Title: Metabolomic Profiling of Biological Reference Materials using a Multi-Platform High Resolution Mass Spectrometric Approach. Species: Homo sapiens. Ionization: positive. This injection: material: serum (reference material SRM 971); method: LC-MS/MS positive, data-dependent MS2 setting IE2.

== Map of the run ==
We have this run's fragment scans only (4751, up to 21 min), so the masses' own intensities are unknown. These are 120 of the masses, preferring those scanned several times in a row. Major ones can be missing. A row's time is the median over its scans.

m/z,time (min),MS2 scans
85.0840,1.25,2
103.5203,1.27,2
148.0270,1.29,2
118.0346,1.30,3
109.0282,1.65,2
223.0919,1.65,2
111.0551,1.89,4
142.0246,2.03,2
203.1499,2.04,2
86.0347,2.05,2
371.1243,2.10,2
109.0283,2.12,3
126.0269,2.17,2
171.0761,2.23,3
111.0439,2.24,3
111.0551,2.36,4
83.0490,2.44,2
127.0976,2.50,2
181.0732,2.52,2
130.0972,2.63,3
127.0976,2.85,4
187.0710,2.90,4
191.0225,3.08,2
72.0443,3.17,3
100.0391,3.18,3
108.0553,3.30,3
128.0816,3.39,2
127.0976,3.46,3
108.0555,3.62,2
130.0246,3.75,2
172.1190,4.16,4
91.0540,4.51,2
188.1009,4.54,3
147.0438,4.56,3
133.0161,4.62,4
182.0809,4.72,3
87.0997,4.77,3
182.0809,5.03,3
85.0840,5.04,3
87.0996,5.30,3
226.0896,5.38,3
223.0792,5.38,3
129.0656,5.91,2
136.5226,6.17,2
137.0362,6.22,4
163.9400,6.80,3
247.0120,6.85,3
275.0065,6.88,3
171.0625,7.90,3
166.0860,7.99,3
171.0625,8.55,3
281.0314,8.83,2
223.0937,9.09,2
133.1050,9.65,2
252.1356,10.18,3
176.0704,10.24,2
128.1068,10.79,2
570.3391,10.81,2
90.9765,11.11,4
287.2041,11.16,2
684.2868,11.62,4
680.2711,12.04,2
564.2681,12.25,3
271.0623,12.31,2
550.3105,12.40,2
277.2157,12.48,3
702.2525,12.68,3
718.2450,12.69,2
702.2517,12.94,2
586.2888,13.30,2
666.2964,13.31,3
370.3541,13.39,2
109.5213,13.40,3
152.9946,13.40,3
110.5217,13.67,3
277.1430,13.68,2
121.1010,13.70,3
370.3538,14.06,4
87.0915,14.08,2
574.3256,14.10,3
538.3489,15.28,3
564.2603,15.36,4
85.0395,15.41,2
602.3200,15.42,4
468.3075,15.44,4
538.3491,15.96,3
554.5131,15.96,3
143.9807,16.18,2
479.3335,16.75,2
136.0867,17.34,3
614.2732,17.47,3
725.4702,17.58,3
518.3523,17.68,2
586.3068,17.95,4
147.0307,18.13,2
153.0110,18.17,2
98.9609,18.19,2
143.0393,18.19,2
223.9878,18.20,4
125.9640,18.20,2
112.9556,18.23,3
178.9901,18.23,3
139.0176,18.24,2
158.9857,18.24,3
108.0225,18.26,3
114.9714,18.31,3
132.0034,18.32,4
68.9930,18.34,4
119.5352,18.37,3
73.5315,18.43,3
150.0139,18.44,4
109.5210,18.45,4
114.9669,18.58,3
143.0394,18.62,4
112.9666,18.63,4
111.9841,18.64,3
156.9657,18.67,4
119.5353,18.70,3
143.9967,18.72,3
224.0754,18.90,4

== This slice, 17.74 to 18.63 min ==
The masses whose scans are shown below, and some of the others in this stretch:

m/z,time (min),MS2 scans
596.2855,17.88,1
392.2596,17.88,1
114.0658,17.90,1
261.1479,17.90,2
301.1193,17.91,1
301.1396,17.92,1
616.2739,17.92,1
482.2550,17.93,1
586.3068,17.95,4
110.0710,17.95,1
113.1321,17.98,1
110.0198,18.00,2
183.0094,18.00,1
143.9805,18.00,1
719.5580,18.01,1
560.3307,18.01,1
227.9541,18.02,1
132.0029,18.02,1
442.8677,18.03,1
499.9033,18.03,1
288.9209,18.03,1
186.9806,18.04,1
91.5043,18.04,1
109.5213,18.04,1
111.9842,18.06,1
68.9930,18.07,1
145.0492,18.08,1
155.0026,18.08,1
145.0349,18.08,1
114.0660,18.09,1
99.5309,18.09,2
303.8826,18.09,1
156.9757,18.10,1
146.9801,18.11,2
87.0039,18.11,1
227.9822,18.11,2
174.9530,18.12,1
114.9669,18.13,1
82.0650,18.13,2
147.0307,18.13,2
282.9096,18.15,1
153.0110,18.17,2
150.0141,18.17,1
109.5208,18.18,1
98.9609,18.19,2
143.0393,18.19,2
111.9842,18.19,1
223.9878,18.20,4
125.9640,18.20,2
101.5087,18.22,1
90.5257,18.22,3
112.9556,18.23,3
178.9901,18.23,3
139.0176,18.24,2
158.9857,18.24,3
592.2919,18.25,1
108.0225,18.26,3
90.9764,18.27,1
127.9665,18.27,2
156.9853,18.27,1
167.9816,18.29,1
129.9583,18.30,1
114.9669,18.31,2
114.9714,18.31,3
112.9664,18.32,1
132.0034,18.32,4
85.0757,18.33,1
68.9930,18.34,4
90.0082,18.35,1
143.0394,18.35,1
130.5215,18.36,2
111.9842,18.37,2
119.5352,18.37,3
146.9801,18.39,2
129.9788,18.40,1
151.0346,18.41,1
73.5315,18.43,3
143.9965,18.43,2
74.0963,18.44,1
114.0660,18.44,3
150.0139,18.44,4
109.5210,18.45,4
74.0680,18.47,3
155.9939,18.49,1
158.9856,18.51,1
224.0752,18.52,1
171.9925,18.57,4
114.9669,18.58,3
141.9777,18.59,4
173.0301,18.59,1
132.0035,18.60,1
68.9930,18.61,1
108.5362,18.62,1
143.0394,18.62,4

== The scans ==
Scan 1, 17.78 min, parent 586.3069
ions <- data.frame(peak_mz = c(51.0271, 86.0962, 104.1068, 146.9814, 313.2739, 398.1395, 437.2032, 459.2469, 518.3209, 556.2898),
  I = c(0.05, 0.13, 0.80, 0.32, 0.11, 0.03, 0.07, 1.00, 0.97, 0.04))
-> By mass alone: 104.1068 C5H14NO+, 86.0962 C5H12N+. No confident formula. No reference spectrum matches.

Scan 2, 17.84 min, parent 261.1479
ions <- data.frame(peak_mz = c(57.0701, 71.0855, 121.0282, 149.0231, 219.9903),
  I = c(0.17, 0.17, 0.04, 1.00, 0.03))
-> The ion is C16H21O3+. Likely class: Benzene and substituted derivatives.
Assigned peaks:
- 57.0701 = C4H9+
- 71.0855 = C5H11+ loss of C11H10O3
- 149.0231 = C8H5O3+ loss of C8H16

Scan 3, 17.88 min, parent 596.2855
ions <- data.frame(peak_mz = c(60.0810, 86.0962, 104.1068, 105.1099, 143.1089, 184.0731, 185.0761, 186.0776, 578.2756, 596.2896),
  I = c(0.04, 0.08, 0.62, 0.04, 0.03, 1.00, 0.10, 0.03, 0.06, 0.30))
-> By mass alone: 104.1068 C5H14NO+, 86.0962 C5H12N+. No confident formula. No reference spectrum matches.

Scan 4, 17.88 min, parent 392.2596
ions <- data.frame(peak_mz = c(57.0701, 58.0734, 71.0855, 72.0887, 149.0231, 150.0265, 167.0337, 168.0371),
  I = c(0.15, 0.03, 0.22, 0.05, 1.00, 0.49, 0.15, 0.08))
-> By mass alone: 71.0855 C5H11+, 57.0701 C4H9+. No confident formula. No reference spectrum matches.

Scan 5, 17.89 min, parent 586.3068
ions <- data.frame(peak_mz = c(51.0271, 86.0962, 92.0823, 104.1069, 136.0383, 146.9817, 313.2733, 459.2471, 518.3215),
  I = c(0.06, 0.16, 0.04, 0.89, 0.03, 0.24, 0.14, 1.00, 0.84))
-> By mass alone: 104.1069 C5H14NO+, 86.0962 C5H12N+. No confident formula. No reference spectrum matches.

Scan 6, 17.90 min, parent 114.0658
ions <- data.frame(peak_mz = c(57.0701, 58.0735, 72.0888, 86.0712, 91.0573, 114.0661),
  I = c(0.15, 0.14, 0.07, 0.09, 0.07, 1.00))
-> The ion is C4H8N3O+. A better scan would help confirm this.

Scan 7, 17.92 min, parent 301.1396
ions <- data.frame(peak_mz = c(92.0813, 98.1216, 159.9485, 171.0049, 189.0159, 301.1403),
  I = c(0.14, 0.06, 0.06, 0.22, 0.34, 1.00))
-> C16H22NaO4+; most likely C16H22O4 as [M+Na]+. No structure assigned.
Assigned peaks:
- 189.0159 = C8H6NaO4+ loss of C8H16
- 301.1403 = precursor

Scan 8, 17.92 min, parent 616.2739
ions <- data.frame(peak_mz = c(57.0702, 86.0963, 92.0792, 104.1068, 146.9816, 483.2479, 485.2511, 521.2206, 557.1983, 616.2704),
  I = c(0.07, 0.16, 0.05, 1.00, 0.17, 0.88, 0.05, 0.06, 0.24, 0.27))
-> By mass alone: 104.1068 C5H14NO+, 86.0963 C5H12N+, 57.0702 C4H9+. No confident formula. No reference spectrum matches.

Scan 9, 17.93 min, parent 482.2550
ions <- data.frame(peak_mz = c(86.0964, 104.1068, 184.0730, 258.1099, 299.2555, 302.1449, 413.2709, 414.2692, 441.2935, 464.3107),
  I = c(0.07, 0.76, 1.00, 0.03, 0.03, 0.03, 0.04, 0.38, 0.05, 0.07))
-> By mass alone: 104.1068 C5H14NO+, 86.0964 C5H12N+. No confident formula. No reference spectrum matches.

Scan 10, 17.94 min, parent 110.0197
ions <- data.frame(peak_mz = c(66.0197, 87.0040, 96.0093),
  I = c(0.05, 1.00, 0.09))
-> Reads as inorganic or metal-containing ion. A better scan would help confirm this.

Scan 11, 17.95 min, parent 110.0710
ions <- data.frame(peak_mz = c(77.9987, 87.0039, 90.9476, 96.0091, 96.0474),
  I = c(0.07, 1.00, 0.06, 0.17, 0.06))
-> Best ion formula, uncertain: C5H8N3+. A better scan would help confirm this. Some main peaks are unassigned, so the spectrum may be mixed.

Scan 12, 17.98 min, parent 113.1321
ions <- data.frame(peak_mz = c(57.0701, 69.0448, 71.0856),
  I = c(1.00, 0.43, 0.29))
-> The ion is C8H17+.
Assigned peaks:
- 57.0701 = C4H9+ loss of C4H8
- 71.0856 = C5H11+ loss of C3H6

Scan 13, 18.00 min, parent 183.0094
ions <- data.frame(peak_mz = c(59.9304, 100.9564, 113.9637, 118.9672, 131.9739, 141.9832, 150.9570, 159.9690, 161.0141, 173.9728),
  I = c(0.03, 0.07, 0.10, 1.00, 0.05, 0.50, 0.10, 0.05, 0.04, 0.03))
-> Reads as inorganic or metal-containing ion.

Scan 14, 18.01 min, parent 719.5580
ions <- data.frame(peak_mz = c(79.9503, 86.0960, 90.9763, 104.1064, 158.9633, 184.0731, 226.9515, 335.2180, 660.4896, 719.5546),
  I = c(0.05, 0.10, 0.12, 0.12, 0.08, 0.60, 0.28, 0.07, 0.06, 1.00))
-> By mass alone: 104.1064 C5H14NO+, 86.0960 C5H12N+. No confident formula. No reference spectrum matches.

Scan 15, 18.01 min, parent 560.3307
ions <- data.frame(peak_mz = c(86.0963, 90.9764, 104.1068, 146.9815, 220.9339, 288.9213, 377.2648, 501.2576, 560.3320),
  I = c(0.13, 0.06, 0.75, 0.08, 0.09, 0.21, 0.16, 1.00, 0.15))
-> Likely the lipid LPC 18:1;O (C26H52NO8P, [M+Na]+).
Assigned peaks:
- 86.0963 = C5H12N+
- 104.1068 = C5H14NO+
- 146.9815 = C2H5NaO4P+
- 377.2648 = C21H38NaO4+ loss of C5H14NO4P
- 501.2576 = C23H43NaO8P+ loss of C3H9N
- 560.3320 = precursor

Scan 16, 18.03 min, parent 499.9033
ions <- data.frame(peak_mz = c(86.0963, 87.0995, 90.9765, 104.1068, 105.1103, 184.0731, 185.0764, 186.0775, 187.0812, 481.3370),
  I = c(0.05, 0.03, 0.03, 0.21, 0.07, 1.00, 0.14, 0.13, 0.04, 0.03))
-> By mass alone: 104.1068 C5H14NO+, 86.0963 C5H12N+. No confident formula. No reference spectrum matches.

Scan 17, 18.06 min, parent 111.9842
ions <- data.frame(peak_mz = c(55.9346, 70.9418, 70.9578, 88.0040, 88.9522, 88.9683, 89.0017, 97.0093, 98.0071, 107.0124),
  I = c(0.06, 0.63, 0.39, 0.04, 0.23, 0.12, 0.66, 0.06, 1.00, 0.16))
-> Reads as inorganic or metal-containing ion.

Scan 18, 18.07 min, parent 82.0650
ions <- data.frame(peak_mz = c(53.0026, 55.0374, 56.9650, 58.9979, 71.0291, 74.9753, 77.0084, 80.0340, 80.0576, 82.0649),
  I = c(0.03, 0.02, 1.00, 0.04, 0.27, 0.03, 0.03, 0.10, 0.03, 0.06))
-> Best ion formula, uncertain: C5H8N+. The call may need more than this one scan. Some main peaks are unassigned, so the spectrum may be mixed.

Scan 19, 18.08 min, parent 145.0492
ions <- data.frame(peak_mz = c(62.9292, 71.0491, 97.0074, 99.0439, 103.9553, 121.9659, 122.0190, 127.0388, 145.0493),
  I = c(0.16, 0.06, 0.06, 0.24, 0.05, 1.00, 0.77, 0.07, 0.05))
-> The ion is C6H9O4+. Some main peaks are unassigned, so the spectrum may be mixed.

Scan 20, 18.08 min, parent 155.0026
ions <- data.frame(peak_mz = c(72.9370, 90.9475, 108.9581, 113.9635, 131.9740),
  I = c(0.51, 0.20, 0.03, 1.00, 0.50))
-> Reads as inorganic or metal-containing ion.

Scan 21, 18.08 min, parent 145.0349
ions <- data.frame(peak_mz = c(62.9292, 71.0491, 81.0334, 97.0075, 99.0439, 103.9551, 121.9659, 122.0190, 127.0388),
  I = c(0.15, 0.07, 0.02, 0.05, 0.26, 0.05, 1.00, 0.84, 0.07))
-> By mass alone: 99.0439 C5H7O2+. No confident formula. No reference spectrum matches.

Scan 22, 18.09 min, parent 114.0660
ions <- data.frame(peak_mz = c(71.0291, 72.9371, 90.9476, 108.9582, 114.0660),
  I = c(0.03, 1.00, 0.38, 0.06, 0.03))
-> The ion is C4H8N3O+. A better scan would help confirm this. Some main peaks are unassigned, so the spectrum may be mixed.

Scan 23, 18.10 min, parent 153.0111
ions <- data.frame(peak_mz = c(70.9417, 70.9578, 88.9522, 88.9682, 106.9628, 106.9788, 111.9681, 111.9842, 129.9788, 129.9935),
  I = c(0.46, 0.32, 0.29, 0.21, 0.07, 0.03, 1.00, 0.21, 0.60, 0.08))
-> Reads as inorganic or metal-containing ion.

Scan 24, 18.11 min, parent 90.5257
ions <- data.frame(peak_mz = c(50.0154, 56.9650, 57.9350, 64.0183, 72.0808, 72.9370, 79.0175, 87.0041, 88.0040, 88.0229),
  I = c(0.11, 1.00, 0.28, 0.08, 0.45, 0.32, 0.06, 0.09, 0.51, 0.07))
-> No confident formula. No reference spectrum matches.

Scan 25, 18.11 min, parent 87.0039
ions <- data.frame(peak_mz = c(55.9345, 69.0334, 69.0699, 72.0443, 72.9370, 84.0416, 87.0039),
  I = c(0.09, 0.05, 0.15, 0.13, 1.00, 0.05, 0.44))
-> No confident formula. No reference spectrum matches.

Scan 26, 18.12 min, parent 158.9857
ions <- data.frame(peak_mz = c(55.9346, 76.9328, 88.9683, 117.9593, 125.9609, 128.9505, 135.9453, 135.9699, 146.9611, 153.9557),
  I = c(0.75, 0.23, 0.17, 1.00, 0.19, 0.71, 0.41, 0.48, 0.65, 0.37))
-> Reads as inorganic or metal-containing ion.

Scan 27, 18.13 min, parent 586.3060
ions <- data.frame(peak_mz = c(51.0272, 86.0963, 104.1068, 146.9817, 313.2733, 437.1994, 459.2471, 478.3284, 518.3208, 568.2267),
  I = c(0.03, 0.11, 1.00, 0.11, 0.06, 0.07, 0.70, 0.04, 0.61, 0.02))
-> By mass alone: 104.1068 C5H14NO+, 86.0963 C5H12N+. No confident formula. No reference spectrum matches.

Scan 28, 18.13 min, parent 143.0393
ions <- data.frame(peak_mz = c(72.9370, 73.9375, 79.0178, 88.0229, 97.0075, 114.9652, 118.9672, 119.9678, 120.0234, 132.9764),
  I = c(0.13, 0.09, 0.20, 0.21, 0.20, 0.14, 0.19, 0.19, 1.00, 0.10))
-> No confident formula. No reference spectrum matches.

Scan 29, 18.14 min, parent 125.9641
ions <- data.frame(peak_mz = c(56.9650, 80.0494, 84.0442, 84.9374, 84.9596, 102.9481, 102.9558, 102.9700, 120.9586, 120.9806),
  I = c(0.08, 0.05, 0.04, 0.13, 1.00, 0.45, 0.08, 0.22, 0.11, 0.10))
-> Reads as inorganic or metal-containing ion.

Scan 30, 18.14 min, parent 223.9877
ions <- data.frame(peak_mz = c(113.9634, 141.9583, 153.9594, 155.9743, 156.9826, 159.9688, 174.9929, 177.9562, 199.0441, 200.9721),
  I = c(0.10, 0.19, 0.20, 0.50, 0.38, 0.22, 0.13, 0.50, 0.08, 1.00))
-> Reads as inorganic or metal-containing ion.

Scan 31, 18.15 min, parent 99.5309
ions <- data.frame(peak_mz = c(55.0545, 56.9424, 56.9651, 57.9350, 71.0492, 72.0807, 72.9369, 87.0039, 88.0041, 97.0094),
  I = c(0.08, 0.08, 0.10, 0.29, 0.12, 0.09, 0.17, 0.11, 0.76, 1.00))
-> No confident formula. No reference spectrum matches.

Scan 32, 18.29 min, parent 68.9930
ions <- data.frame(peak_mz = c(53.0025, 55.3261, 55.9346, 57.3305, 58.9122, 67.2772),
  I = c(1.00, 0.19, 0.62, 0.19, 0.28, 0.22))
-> Reads as inorganic or metal-containing ion.

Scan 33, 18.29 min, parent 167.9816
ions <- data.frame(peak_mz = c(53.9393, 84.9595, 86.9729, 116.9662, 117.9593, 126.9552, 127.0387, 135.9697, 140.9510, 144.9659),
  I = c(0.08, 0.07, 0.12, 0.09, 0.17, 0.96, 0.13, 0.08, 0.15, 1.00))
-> Reads as inorganic or metal-containing ion.

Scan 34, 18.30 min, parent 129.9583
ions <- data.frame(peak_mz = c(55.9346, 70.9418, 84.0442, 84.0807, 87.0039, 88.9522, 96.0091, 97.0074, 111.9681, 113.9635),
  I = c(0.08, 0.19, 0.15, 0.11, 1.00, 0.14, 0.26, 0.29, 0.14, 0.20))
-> No confident formula. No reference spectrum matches.

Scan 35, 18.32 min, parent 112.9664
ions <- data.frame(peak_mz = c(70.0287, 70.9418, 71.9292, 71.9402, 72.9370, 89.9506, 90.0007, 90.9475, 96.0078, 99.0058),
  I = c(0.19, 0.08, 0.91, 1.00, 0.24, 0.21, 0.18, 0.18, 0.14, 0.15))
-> Reads as inorganic or metal-containing ion.

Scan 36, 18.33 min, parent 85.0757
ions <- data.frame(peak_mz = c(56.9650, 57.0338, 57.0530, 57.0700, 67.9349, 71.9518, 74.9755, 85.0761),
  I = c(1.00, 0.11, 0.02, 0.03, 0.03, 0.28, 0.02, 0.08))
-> Best ion formula, uncertain: C4H9N2+.

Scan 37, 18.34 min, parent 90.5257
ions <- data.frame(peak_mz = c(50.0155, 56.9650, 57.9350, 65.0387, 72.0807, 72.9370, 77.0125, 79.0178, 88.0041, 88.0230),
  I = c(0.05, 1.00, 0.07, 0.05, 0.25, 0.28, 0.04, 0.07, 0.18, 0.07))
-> No confident formula. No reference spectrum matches.

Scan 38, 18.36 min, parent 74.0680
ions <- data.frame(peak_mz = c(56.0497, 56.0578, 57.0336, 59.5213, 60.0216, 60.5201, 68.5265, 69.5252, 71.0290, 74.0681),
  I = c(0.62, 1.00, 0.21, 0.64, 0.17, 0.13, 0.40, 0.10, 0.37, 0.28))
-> The ion is C4H9O+. The selected precursor is its M+1 isotope peak.

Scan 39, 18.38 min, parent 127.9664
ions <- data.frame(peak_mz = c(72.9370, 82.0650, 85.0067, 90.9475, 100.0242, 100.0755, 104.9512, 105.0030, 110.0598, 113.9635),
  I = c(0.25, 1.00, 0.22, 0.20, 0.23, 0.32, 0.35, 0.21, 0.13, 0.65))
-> Reads as iron adduct ion (FeC2H4N2O+).

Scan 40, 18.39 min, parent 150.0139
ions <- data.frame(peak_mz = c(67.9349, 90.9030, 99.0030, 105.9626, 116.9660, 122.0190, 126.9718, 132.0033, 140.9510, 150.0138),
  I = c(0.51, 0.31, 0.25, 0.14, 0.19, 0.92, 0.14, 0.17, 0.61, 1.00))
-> Reads as inorganic or metal-containing ion.

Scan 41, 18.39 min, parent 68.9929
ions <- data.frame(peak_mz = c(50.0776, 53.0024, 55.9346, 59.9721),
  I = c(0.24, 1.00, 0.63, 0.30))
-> Reads as inorganic or metal-containing ion. A better scan would help confirm this.

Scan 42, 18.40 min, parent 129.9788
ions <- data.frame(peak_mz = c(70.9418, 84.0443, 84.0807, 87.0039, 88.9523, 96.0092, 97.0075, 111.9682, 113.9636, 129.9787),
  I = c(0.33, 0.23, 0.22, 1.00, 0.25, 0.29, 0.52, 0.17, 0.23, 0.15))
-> Precursor loses H2O to 111.9682. No confident formula. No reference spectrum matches.

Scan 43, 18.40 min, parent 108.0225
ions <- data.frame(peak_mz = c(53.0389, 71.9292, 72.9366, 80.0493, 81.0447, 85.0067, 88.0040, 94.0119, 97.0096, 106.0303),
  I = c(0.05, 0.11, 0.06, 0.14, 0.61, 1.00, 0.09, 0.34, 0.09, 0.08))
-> No confident formula. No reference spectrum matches.

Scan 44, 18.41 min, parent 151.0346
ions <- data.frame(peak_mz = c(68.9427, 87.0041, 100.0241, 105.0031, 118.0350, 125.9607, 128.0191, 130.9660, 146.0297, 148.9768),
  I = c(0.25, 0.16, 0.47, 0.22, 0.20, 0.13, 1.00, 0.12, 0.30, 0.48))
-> No confident formula. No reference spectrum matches.

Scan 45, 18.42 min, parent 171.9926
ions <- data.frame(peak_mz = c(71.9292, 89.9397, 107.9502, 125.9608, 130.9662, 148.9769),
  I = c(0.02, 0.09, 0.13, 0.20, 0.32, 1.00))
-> Reads as inorganic or metal-containing ion.

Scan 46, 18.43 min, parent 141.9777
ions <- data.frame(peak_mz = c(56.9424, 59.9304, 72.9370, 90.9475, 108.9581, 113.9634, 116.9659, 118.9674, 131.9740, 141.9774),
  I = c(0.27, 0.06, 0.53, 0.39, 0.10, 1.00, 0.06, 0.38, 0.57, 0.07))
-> Reads as inorganic or metal-containing ion.

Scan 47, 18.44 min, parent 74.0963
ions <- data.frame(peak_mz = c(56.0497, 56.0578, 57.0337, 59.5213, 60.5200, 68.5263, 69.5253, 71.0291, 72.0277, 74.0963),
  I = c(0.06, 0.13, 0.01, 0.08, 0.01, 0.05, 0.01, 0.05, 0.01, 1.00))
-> Best ion formula, uncertain: C4H12N+.

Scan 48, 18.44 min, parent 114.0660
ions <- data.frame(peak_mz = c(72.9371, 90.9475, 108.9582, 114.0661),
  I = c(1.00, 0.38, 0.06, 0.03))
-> Best ion formula, uncertain: C4H8N3O+. The call may need more than this one scan. Some main peaks are unassigned, so the spectrum may be mixed.

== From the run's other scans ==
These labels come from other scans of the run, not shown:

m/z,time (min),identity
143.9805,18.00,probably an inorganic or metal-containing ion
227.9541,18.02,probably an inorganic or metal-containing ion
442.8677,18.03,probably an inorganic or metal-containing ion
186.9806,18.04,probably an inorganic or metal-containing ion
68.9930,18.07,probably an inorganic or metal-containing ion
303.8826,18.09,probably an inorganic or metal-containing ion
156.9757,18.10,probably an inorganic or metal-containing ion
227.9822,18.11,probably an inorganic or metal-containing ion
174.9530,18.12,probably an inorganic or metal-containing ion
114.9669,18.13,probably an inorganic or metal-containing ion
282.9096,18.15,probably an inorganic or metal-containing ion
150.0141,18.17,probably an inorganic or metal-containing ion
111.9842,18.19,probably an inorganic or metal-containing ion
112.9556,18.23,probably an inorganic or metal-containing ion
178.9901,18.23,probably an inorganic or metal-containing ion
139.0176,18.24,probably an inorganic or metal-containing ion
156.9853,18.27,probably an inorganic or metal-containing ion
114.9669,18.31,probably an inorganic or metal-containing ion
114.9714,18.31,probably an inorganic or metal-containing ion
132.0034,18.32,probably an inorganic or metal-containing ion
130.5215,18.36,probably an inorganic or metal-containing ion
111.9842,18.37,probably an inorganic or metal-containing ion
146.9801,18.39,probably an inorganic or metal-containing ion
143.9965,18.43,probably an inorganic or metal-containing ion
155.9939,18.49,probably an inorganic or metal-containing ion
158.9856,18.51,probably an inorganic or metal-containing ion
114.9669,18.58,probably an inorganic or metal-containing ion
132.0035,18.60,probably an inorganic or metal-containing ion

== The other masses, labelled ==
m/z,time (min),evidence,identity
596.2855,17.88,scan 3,no label
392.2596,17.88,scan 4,no label
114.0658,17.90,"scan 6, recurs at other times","probably C4H8N3O+ (perhaps background, or a peak's tail)"
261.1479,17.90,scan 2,C16H21O3+
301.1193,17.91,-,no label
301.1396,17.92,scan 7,probably C16H22O4 [M+Na]+
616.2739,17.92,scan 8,no label
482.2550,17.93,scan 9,no label
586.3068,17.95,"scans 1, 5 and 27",no label
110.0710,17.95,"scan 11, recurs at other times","tentatively C5H8N3+ (the spectrum may be mixed) (perhaps background, or a peak's tail)"
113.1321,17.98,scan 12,C8H17+
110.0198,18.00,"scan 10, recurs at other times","probably an inorganic or metal-containing ion (perhaps background, or a peak's tail)"
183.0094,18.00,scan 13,probably an inorganic or metal-containing ion
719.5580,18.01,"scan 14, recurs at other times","no label (perhaps background, or a peak's tail)"
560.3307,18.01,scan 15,"likely LPC 18:1;O, C26H52NO8P [M+Na]+"
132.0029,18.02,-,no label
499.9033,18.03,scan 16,no label
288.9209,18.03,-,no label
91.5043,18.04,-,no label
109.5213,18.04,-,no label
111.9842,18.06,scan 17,probably an inorganic or metal-containing ion
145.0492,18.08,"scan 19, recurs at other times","probably C6H9O4+ (the spectrum may be mixed) (perhaps background, or a peak's tail)"
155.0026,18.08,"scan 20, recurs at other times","probably an inorganic or metal-containing ion (perhaps background, or a peak's tail)"
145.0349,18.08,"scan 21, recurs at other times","no label (perhaps background, or a peak's tail)"
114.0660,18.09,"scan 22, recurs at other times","probably C4H8N3O+ (the spectrum may be mixed) (perhaps background, or a peak's tail)"
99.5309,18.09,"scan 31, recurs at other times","no label (perhaps background, or a peak's tail)"
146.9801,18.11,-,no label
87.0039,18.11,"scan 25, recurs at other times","no label (perhaps background, or a peak's tail)"
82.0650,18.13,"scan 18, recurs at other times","tentatively C5H8N+ (the spectrum may be mixed) (perhaps background, or a peak's tail)"
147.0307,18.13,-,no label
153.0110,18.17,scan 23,probably an inorganic or metal-containing ion
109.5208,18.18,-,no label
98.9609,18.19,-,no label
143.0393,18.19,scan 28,no label
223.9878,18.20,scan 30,probably an inorganic or metal-containing ion
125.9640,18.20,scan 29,probably an inorganic or metal-containing ion
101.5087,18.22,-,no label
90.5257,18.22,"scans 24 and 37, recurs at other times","no label (perhaps background, or a peak's tail)"
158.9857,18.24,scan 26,probably an inorganic or metal-containing ion
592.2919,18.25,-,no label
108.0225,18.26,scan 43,no label
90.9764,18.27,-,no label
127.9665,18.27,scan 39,probably an iron adduct ion
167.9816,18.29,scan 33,probably an inorganic or metal-containing ion
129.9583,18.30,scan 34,no label
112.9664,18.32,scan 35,probably an inorganic or metal-containing ion
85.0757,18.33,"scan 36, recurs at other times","tentatively C4H9N2+ (perhaps background, or a peak's tail)"
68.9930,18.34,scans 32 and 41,probably an inorganic or metal-containing ion
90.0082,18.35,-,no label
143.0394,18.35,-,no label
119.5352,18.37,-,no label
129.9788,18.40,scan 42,no label
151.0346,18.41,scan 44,no label
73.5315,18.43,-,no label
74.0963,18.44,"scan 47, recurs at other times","tentatively C4H12N+ (perhaps background, or a peak's tail)"
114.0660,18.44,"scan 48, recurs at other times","tentatively C4H8N3O+ (the spectrum may be mixed) (perhaps background, or a peak's tail)"
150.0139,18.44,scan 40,probably an inorganic or metal-containing ion
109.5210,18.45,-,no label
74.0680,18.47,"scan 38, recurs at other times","perhaps an isotope peak of C4H9O+ (perhaps background, or a peak's tail)"
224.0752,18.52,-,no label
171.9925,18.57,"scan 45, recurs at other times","probably an inorganic or metal-containing ion (perhaps background, or a peak's tail)"
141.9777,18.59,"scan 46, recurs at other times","probably an inorganic or metal-containing ion (perhaps background, or a peak's tail)"
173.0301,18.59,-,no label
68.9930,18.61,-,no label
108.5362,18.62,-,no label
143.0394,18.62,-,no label